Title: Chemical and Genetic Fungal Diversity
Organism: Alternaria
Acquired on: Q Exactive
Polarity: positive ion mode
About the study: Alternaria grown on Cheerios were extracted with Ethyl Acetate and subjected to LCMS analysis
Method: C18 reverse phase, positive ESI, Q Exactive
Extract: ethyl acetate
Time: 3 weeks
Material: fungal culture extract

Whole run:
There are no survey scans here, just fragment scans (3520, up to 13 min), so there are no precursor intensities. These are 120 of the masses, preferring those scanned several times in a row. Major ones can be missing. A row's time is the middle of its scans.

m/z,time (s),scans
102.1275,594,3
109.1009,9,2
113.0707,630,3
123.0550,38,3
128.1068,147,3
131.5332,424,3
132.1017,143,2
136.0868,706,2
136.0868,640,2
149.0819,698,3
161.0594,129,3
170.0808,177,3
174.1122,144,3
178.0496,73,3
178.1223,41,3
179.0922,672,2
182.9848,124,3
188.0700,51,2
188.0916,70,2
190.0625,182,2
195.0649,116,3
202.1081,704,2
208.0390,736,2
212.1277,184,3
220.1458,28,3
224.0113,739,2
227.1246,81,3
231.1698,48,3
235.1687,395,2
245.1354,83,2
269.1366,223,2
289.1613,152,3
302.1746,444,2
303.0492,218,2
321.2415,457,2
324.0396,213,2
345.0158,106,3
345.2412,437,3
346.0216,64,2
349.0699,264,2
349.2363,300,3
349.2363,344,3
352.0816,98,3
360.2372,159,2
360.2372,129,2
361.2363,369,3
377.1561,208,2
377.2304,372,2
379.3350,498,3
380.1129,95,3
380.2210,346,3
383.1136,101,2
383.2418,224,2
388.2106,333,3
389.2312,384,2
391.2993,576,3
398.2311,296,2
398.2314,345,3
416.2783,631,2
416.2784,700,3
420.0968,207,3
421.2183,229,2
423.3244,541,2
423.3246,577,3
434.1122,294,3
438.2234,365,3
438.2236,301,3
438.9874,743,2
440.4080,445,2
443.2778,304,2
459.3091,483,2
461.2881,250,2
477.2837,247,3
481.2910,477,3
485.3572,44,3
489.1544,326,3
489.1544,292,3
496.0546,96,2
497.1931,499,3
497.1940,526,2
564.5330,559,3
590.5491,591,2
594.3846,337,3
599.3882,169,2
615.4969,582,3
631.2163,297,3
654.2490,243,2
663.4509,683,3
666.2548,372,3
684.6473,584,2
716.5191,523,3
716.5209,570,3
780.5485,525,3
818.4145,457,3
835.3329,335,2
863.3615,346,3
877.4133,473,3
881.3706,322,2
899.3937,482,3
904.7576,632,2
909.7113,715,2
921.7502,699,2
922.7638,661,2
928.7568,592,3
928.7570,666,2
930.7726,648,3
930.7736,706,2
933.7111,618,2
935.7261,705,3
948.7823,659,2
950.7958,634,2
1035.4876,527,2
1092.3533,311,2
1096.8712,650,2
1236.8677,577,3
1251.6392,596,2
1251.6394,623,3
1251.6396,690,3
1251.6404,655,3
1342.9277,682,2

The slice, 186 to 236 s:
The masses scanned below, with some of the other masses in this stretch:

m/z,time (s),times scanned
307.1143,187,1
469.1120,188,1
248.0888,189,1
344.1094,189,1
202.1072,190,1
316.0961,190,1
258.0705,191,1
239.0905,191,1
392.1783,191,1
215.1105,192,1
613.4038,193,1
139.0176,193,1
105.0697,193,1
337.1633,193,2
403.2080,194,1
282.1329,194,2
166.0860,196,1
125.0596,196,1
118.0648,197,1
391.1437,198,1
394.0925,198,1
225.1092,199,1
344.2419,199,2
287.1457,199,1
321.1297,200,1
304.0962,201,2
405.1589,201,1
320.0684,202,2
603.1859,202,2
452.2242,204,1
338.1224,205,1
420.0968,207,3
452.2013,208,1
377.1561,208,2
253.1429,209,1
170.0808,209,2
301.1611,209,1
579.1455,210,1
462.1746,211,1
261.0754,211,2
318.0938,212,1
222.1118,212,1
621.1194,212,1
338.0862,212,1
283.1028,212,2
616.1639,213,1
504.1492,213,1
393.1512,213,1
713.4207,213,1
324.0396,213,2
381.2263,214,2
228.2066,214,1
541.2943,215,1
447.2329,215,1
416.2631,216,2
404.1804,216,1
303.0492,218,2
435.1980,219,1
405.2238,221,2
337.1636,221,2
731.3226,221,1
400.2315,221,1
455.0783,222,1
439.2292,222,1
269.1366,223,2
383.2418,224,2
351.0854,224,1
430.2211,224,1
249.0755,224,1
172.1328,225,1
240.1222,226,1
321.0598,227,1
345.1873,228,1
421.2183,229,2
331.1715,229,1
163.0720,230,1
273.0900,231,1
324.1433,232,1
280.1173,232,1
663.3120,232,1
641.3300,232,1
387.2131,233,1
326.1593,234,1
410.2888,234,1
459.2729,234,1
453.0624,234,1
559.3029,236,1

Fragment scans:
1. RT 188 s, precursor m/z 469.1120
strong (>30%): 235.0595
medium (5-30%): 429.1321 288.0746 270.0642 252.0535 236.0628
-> Tentative composition C24H21O10+. This ion alone may not settle the call.
Peaks:
- m/z 235.0595 C12H11O5+

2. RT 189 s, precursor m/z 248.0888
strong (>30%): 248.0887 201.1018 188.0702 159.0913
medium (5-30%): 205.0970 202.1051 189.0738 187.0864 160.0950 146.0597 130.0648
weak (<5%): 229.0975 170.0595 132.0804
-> Tentative composition C11H15NNaO4+. This scan alone may not settle the call.

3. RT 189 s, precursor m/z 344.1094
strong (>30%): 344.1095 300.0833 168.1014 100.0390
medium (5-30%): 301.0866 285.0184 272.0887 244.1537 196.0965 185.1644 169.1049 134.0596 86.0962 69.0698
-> Tentative composition C16H19NNaO6+. This ion alone may not settle the call.
Peaks:
- m/z 69.0698 C5H9+
- m/z 86.0962 C5H12N+
- m/z 100.0390 C4H6NO2+
- m/z 134.0596 C8H8NO+
- m/z 168.1014 C9H14NO2+ loss of C7H5NaO4
- m/z 196.0965 C10H14NO3+ loss of C6H5NaO3
- m/z 272.0887 C13H15NNaO4+ loss of C3H4O2
- m/z 300.0833 C14H15NNaO5+ loss of C2H4O
- m/z 344.1095 C16H19NNaO6+ (precursor)

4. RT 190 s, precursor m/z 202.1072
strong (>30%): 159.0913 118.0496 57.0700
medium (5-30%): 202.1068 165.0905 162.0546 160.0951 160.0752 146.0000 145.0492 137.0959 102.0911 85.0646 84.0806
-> Tentative composition C9H16NO4+.
Peaks:
- m/z 57.0700 C4H9+ loss of C5H7NO4
- m/z 84.0806 C5H10N+ loss of C4H6O4
- m/z 85.0646 C5H9O+ loss of C4H7NO3
- m/z 102.0911 C5H12NO+ loss of C4H4O3
- m/z 118.0496 C4H8NO3+ loss of C5H8O
- m/z 145.0492 C6H9O4+ loss of C3H7N
- m/z 202.1068 C9H16NO4+ (precursor)

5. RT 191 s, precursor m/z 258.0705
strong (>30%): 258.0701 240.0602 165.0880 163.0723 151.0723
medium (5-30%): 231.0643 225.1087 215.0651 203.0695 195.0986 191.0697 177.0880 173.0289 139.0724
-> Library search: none. No confident formula. Losses from the precursor: H2O to 240.0602, HNCO to 215.0651.

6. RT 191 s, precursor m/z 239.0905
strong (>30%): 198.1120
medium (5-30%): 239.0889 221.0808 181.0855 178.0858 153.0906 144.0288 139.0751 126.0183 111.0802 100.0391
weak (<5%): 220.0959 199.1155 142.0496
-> C12H15O5+; most likely C12H14O5 as [M+H]+. No structure assigned. Much of the strong signal is not assigned to this ion.

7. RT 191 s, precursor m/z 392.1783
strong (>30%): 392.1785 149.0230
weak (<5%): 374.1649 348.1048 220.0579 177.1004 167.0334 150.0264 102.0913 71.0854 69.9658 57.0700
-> C17H27N3NaO6+; most likely C17H27N3O6 as [M+Na]+. No structure assigned. This ion alone may not settle the call.
Peaks:
- m/z 57.0700 C4H9+
- m/z 71.0854 C5H11+
- m/z 149.0230 C8H5O3+
- m/z 167.0334 C8H7O4+
- m/z 220.0579 C9H11NNaO4+ loss of C8H16N2O2
- m/z 392.1785 C17H27N3NaO6+ (precursor)

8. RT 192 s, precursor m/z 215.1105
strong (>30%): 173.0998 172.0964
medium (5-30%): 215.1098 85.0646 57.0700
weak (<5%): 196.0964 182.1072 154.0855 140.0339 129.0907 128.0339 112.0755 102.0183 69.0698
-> Ion formula C10H16NO4+; adduct and structure open. The selected precursor is its M+1 isotope peak.

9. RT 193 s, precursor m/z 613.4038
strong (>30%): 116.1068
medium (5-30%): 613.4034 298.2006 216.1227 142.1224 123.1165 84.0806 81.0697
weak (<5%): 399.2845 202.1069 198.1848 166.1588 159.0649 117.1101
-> Tentative composition C32H57N2O9+.
Peaks:
- m/z 81.0697 C6H9+
- m/z 84.0806 C5H10N+
- m/z 116.1068 C6H14NO+
- m/z 123.1165 C9H15+
- m/z 142.1224 C8H16NO+
- m/z 216.1227 C10H18NO4+
- m/z 298.2006 C16H28NO4+
- m/z 613.4034 C32H57N2O9+ (precursor)

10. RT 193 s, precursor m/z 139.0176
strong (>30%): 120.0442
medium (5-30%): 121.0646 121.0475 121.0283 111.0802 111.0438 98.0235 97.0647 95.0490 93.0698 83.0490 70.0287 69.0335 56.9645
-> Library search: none. No confident formula.

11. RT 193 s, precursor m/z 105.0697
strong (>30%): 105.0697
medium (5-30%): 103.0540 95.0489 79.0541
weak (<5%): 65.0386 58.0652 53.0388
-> Ion formula C8H9+; adduct and structure open.

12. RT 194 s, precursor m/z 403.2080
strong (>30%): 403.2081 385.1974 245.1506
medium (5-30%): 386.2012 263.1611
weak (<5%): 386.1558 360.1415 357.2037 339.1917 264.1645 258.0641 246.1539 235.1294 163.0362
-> C21H32NaO6+; most likely C21H32O6 as [M+Na]+. No structure assigned.
Peaks:
- m/z 163.0362 C7H8NaO3+
- m/z 245.1506 C14H22NaO2+ loss of C7H10O4
- m/z 263.1611 C14H24NaO3+ loss of C7H8O3
- m/z 339.1917 C20H28NaO3+ loss of CH2O2 + H2O
- m/z 385.1974 C21H30NaO5+ loss of H2O
- m/z 403.2081 C21H32NaO6+ (precursor)

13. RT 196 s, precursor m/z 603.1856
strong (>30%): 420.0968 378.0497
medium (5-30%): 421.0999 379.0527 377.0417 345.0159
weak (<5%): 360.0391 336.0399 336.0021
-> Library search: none. Formula candidates: C31H33ClN2NaO7+, score 0.10.

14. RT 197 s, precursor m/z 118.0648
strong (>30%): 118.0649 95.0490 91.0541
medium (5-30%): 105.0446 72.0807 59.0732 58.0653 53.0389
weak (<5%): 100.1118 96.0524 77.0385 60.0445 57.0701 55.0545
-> Tentative composition C8H8N+.

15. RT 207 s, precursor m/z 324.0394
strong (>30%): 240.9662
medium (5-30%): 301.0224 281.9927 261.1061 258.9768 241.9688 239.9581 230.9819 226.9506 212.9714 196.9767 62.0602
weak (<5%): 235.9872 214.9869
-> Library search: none. Formula candidates: C12H16Cl2NO5+, score 0.16. Low-mass fragments fit 62.0602 C2H8NO+.

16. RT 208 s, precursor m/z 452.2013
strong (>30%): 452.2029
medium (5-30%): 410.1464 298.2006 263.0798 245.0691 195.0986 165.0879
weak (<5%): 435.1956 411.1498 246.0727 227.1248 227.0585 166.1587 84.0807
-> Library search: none. No confident formula. Low-mass fragments fit 166.1587 C11H20N+, 84.0807 C5H10N+. Commonly read as 84.0807 (lysine or pipecolate immonium), though other structures fit.

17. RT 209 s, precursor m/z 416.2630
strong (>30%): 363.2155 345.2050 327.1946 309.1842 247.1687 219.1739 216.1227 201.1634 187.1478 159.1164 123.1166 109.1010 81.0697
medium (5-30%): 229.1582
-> Tentative composition C21H38NO7+.
Peaks:
- m/z 81.0697 C6H9+
- m/z 109.1010 C8H13+
- m/z 123.1166 C9H15+
- m/z 159.1164 C12H15+
- m/z 187.1478 C14H19+
- m/z 201.1634 C15H21+
- m/z 216.1227 C10H18NO4+
- m/z 219.1739 C15H23O+ loss of C6H15NO6
- m/z 327.1946 C21H27O3+
- m/z 345.2050 C21H29O4+
- m/z 363.2155 C21H31O5+ loss of 2 H2O + NH3

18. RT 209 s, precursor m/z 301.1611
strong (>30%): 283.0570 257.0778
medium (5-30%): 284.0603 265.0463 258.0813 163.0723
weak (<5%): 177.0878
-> Ion formula C11H21N6O4+; adduct and structure open. This scan alone may not settle the call. Much of the strong signal is not assigned to this ion.

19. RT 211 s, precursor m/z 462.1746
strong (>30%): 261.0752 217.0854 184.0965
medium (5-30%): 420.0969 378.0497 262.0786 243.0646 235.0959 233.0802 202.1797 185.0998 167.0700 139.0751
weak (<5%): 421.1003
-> C23H28NO9+; most likely C23H27NO9 as [M+H]+. No structure assigned.
Peaks:
- m/z 139.0751 C8H11O2+
- m/z 167.0700 C9H11O3+
- m/z 184.0965 C9H14NO3+
- m/z 217.0854 C13H13O3+
- m/z 233.0802 C13H13O4+
- m/z 235.0959 C13H15O4+
- m/z 243.0646 C14H11O4+
- m/z 261.0752 C14H13O5+

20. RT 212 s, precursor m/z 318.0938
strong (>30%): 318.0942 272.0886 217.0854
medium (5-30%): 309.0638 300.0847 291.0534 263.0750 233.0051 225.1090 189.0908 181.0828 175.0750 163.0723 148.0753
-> Tentative composition C14H17NNaO6+.
Peaks:
- m/z 148.0753 C9H10NO+ loss of C5H7NaO5
- m/z 163.0723 C8H12NaO2+ loss of C6H5NO4
- m/z 175.0750 C11H11O2+ loss of C3H6NNaO4
- m/z 181.0828 C8H14NaO3+ loss of C6H3NO3
- m/z 189.0908 C12H13O2+ loss of C2H4NNaO4
- m/z 217.0854 C13H13O3+ loss of CH4NNaO3
- m/z 233.0051 C9H6NaO6+ loss of C5H11N
- m/z 263.0750 C11H14NNaO5+•
- m/z 272.0886 C13H15NNaO4+ loss of CH2O2
- m/z 300.0847 C14H15NNaO5+ loss of H2O
- m/z 318.0942 C14H17NNaO6+ (precursor)

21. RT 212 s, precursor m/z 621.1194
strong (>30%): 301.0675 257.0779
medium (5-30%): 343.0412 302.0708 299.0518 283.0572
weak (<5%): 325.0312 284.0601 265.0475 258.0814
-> C29H26NaO14+; most likely C29H26O14 as [M+Na]+. No structure assigned. This ion alone may not settle the call.
Peaks:
- m/z 257.0779 C13H14NaO4+
- m/z 283.0572 C14H12NaO5+
- m/z 299.0518 C14H12NaO6+
- m/z 301.0675 C14H14NaO6+
- m/z 343.0412 C15H12NaO8+

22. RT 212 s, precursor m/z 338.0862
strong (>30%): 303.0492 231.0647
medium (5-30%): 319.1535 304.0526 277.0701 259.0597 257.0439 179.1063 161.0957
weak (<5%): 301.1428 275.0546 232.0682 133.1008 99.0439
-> [M+NH4]+ of C15H12O8; a weak lead is alternarian acid, COc1cc(O)c(C(=O)O)c(-c2c(C)cc(C(=O)O)oc2=O)c1 or something close to it.
Possible structures for C15H12O8 [M+NH4]+ (probability):
- alternarian acid, COc1cc(O)c(C(=O)O)c(-c2c(C)cc(C(=O)O)oc2=O)c1 (0.40)
- COc1cc(O)cc(-c2c(C)cc(C(=O)O)oc2=O)c1C(=O)O (0.06)
- COc1cc(O)c2c(=O)oc(C(=O)O)c(C(C)=CC(=O)O)c2c1 (0.05)
- COc1cc(O)c(C(=O)O)c(-c2c(C)cc(=O)oc2C(=O)O)c1 (0.03)
- none of these (0.46)
Peaks:
- m/z 161.0957 C11H13O+ loss of C4H3NO7
- m/z 231.0647 C13H11O4+ loss of C2H5NO4
- m/z 257.0439 C14H9O5+
- m/z 259.0597 C14H11O5+ loss of CH5NO3
- m/z 275.0546 C14H11O6+ loss of CH5NO2
- m/z 277.0701 C14H13O6+ loss of CH3NO2
- m/z 303.0492 C15H11O7+ loss of H2O + NH3

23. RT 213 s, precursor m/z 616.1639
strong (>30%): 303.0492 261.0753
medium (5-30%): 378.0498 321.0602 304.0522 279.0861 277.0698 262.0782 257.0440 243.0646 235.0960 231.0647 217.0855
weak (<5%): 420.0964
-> Elutes with scan 21, and the two masses fit one molecule, C29H26O14, as [M+Na]+ there and [M+NH4]+ here. The ion is then C29H30NO14+.
Peaks:
- m/z 217.0855 C13H13O3+
- m/z 231.0647 C13H11O4+
- m/z 235.0960 C13H15O4+
- m/z 243.0646 C14H11O4+
- m/z 257.0440 C14H9O5+
- m/z 261.0753 C14H13O5+
- m/z 277.0698 C14H13O6+
- m/z 279.0861 C14H15O6+
- m/z 303.0492 C15H11O7+
- m/z 321.0602 C15H13O8+

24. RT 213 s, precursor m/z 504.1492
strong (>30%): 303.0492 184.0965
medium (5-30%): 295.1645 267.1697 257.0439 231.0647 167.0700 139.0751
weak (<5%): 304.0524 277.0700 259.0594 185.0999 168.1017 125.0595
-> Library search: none. No confident formula. Low-mass fragments fit 167.0700 C9H11O3+, 139.0751 C8H11O2+.

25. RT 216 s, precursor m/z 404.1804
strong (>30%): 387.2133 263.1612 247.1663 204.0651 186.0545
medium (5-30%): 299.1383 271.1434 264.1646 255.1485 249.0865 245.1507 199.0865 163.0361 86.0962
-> C20H26N3O6+; most likely C20H25N3O6 as [M+H]+. No structure assigned.
Peaks:
- m/z 86.0962 C5H12N+
- m/z 186.0545 C11H8NO2+
- m/z 199.0865 C12H11N2O+
- m/z 204.0651 C11H10NO3+
- m/z 245.1507 C14H19N3O+•
- m/z 249.0865 C12H13N2O4+ loss of C8H13NO2
- m/z 255.1485 C16H19N2O+ loss of C4H7NO5
- m/z 263.1612 C14H21N3O2+•
- m/z 271.1434 C16H19N2O2+ loss of C4H7NO4
- m/z 299.1383 C17H19N2O3+ loss of C3H7NO3

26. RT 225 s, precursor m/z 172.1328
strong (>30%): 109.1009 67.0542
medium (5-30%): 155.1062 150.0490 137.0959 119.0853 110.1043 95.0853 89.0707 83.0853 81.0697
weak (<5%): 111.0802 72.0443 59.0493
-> C9H18NO2+; most likely C9H14O2 as [M+NH4]+. No structure assigned. This scan alone may not settle the call.
Peaks:
- m/z 59.0493 C3H7O+ loss of C6H11NO
- m/z 67.0542 C5H7+ loss of C4H11NO2
- m/z 81.0697 C6H9+ loss of C3H9NO2
- m/z 83.0853 C6H11+ loss of C3H7NO2
- m/z 95.0853 C7H11+ loss of C2H7NO2
- m/z 109.1009 C8H13+ loss of CH5NO2
- m/z 111.0802 C7H11O+ loss of C2H7NO
- m/z 119.0853 C9H11+ loss of 2 H2O + NH3
- m/z 137.0959 C9H13O+ loss of H2O + NH3
- m/z 155.1062 C9H15O2+ loss of NH3

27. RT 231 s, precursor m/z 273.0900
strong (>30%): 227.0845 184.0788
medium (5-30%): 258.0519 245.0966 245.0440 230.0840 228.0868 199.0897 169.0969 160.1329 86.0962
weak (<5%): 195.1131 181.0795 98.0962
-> C11H17N2O4S+; most likely C11H16N2O4S as [M+H]+. No structure assigned. Class: Carboxylic acids and derivatives.
Peaks:
- m/z 86.0962 C5H12N+ loss of C6H5NO4S
- m/z 98.0962 C6H12N+ loss of C5H5NO4S
- m/z 169.0969 C8H13N2O2+ loss of C3H4O2S
- m/z 181.0795 C9H13N2S+ loss of C2H4O4
- m/z 184.0788 C9H14NOS+ loss of C2H3NO3
- m/z 195.1131 C10H15N2O2+ loss of CH2O2S
- m/z 199.0897 C9H15N2OS+ loss of C2H2O3
- m/z 227.0845 C10H15N2O2S+ loss of CH2O2
- m/z 230.0840 C10H16NO3S+ loss of HNCO

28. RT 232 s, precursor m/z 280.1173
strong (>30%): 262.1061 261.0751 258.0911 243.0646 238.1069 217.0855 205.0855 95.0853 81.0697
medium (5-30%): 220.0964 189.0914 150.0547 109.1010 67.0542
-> Ion formula C14H18NO5+; adduct and structure open.
Peaks:
- m/z 67.0542 C5H7+
- m/z 81.0697 C6H9+ loss of C8H9NO5
- m/z 95.0853 C7H11+ loss of C7H7NO5
- m/z 109.1010 C8H13+ loss of C6H5NO5
- m/z 150.0547 C8H8NO2+ loss of C6H10O3
- m/z 189.0914 C12H13O2+ loss of C2H5NO3
- m/z 205.0855 C12H13O3+ loss of C2H5NO2
- m/z 217.0855 C13H13O3+ loss of CH5NO2
- m/z 220.0964 C12H14NO3+ loss of C2H4O2
- m/z 238.1069 C12H16NO4+ loss of C2H2O
- m/z 262.1061 C14H16NO4+ loss of H2O

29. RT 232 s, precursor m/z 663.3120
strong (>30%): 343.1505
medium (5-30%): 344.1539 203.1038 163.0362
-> Ion formula C36H48NaO10+; adduct and structure open.
Peaks:
- m/z 163.0362 C7H8NaO3+
- m/z 203.1038 C11H16NaO2+
- m/z 343.1505 C18H24NaO5+

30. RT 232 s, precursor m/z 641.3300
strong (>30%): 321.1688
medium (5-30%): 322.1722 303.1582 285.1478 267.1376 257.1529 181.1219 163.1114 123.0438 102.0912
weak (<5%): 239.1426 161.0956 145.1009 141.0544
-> Ion formula C36H49O10+; adduct and structure open.
Peaks:
- m/z 123.0438 C7H7O2+
- m/z 141.0544 C7H9O3+
- m/z 145.1009 C11H13+
- m/z 161.0956 C11H13O+
- m/z 163.1114 C11H15O+
- m/z 181.1219 C11H17O2+
- m/z 239.1426 C17H19O+
- m/z 257.1529 C17H21O2+
- m/z 267.1376 C18H19O2+
- m/z 285.1478 C18H21O3+
- m/z 303.1582 C18H23O4+
- m/z 321.1688 C18H25O5+

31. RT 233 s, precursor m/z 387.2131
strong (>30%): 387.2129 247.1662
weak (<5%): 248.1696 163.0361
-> C21H32NaO5+; most likely C21H32O5 as [M+Na]+. No structure assigned.
Possible structures for C21H32O5 [M+Na]+ (probability):
- Talarolutin B, CC1CC(=O)C2=C(O1)OC1(C)CCC3C(C)(C)C(O)CC(O)C3(C)C1C2 (0.22)
- Tricycloalternarene 6a, CC(CCC(O)C(C)(C)O)C1=CCC2(C)OC3=C(CC12)C(=O)CCC3O (0.11)
- Tricycloalternarene E, CC(CO)CCCC(C)C1=CCC2(C)OC3=C(CC12O)C(=O)C(O)CC3 (0.11)
- Tricycloalternarene 6b, CC(CCC(O)C(C)(C)O)C1=CCC2(C)OC3=C(CC12)C(=O)C(O)CC3 (0.08)
- none of these (0.48)
Peaks:
- m/z 247.1662 C14H24NaO2+ loss of C7H8O3
- m/z 387.2129 C21H32NaO5+ (precursor)

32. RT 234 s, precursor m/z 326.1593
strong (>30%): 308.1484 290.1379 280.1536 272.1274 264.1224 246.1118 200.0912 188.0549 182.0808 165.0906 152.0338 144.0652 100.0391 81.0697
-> C16H24NO6+; most likely C16H23NO6 as [M+H]+. No structure assigned.
Peaks:
- m/z 81.0697 C6H9+
- m/z 100.0391 C4H6NO2+
- m/z 144.0652 C6H10NO3+ loss of C10H14O3
- m/z 152.0338 C7H6NO3+ loss of C9H18O3
- m/z 165.0906 C10H13O2+ loss of C6H11NO4
- m/z 182.0808 C9H12NO3+ loss of C7H12O3
- m/z 188.0549 C7H10NO5+ loss of C9H14O
- m/z 200.0912 C9H14NO4+ loss of C7H10O2
- m/z 246.1118 C14H16NO3+
- m/z 264.1224 C14H18NO4+ loss of C2H6O2
- m/z 272.1274 C16H18NO3+ loss of 3 H2O
- m/z 280.1536 C15H22NO4+ loss of CH2O2
- m/z 290.1379 C16H20NO4+ loss of 2 H2O
- m/z 308.1484 C16H22NO5+ loss of H2O

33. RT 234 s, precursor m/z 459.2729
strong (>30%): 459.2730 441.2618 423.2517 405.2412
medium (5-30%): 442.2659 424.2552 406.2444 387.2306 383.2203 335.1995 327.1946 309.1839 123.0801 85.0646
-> Ion formula C27H39O6+; adduct and structure open. Class: Steroids and steroid derivatives.
Peaks:
- m/z 85.0646 C5H9O+
- m/z 123.0801 C8H11O+
- m/z 309.1839 C21H25O2+ loss of C6H14O4
- m/z 327.1946 C21H27O3+ loss of C6H12O3
- m/z 383.2203 C24H31O4+ loss of C3H8O2
- m/z 387.2306 C27H31O2+
- m/z 405.2412 C27H33O3+ loss of 3 H2O
- m/z 423.2517 C27H35O4+ loss of 2 H2O
- m/z 441.2618 C27H37O5+ loss of H2O
- m/z 459.2730 C27H39O6+ (precursor)

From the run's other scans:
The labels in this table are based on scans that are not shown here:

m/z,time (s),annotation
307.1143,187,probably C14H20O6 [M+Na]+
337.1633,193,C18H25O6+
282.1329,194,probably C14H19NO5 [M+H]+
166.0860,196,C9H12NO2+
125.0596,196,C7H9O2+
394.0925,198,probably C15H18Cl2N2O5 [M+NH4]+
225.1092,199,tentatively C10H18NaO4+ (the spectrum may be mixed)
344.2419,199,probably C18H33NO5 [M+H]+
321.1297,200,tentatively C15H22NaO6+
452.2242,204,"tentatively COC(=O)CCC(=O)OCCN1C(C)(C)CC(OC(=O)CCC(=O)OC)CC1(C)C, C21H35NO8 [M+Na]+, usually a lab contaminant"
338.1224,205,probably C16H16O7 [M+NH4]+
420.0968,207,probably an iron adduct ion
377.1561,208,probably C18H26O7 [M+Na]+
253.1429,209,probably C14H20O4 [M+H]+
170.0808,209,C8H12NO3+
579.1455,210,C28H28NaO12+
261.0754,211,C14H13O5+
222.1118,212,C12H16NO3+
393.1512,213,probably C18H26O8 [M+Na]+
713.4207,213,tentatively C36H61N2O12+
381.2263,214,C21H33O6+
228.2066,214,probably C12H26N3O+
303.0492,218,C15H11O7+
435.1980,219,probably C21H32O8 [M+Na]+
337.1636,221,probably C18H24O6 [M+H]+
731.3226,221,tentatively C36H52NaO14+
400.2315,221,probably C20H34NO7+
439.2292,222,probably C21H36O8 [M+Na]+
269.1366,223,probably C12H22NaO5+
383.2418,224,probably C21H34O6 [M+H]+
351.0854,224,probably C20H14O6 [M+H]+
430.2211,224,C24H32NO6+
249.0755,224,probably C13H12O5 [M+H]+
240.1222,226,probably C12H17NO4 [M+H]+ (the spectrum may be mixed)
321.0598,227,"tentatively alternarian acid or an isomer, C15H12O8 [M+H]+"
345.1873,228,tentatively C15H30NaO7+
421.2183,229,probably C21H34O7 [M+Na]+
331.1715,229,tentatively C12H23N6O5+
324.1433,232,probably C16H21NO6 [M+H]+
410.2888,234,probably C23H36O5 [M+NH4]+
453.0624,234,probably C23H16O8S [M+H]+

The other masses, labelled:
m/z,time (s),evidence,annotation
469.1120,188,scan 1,tentatively C24H21O10+
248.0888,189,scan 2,tentatively C11H15NNaO4+
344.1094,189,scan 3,tentatively C16H19NNaO6+
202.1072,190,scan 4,tentatively C9H16NO4+
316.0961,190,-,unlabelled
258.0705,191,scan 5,unlabelled
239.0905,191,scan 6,probably C12H14O5 [M+H]+ (the spectrum may be mixed)
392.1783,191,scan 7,probably C17H27N3O6 [M+Na]+
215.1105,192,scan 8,perhaps an isotope peak of C10H16NO4+
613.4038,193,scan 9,tentatively C32H57N2O9+
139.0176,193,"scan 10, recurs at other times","unlabelled (perhaps background, or a peak's tail)"
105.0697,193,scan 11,probably C8H9+
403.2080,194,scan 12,probably C21H32O6 [M+Na]+
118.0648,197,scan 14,tentatively C8H8N+
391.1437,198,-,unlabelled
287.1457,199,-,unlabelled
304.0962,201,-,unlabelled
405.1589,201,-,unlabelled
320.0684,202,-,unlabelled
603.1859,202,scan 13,unlabelled
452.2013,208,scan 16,unlabelled
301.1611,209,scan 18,probably C11H21N6O4+ (the spectrum may be mixed)
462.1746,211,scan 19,probably C23H27NO9 [M+H]+
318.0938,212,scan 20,tentatively C14H17NNaO6+
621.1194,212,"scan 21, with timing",probably [M+Na]+ of the molecule that gives 616.1639 (C29H26O14)
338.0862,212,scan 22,"tentatively alternarian acid or an isomer, C15H12O8 [M+NH4]+"
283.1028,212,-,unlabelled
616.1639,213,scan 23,probably C29H26O14 [M+NH4]+
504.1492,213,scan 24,unlabelled
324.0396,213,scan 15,unlabelled
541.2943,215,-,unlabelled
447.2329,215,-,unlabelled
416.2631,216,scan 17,tentatively C21H38NO7+
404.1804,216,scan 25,probably C20H25N3O6 [M+H]+
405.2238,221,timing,probably [M+Na]+ of the molecule that gives 383.2418 (C21H34O6)
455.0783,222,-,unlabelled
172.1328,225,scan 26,probably C9H14O2 [M+NH4]+
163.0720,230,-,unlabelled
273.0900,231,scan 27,probably C11H16N2O4S [M+H]+
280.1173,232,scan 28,C14H18NO5+
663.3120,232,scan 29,C36H48NaO10+
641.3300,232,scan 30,C36H49O10+
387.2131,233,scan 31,probably C21H32O5 [M+Na]+
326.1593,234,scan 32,probably C16H23NO6 [M+H]+
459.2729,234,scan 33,C27H39O6+
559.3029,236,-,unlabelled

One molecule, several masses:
- At 213 s, 2 masses probably come from one molecule, C29H26O14: 616.1639 [M+NH4]+ and 621.1194 [M+Na]+.
- At 224 s, 2 masses probably come from one molecule, C21H34O6: 383.2418 [M+H]+ and 405.2238 [M+Na]+.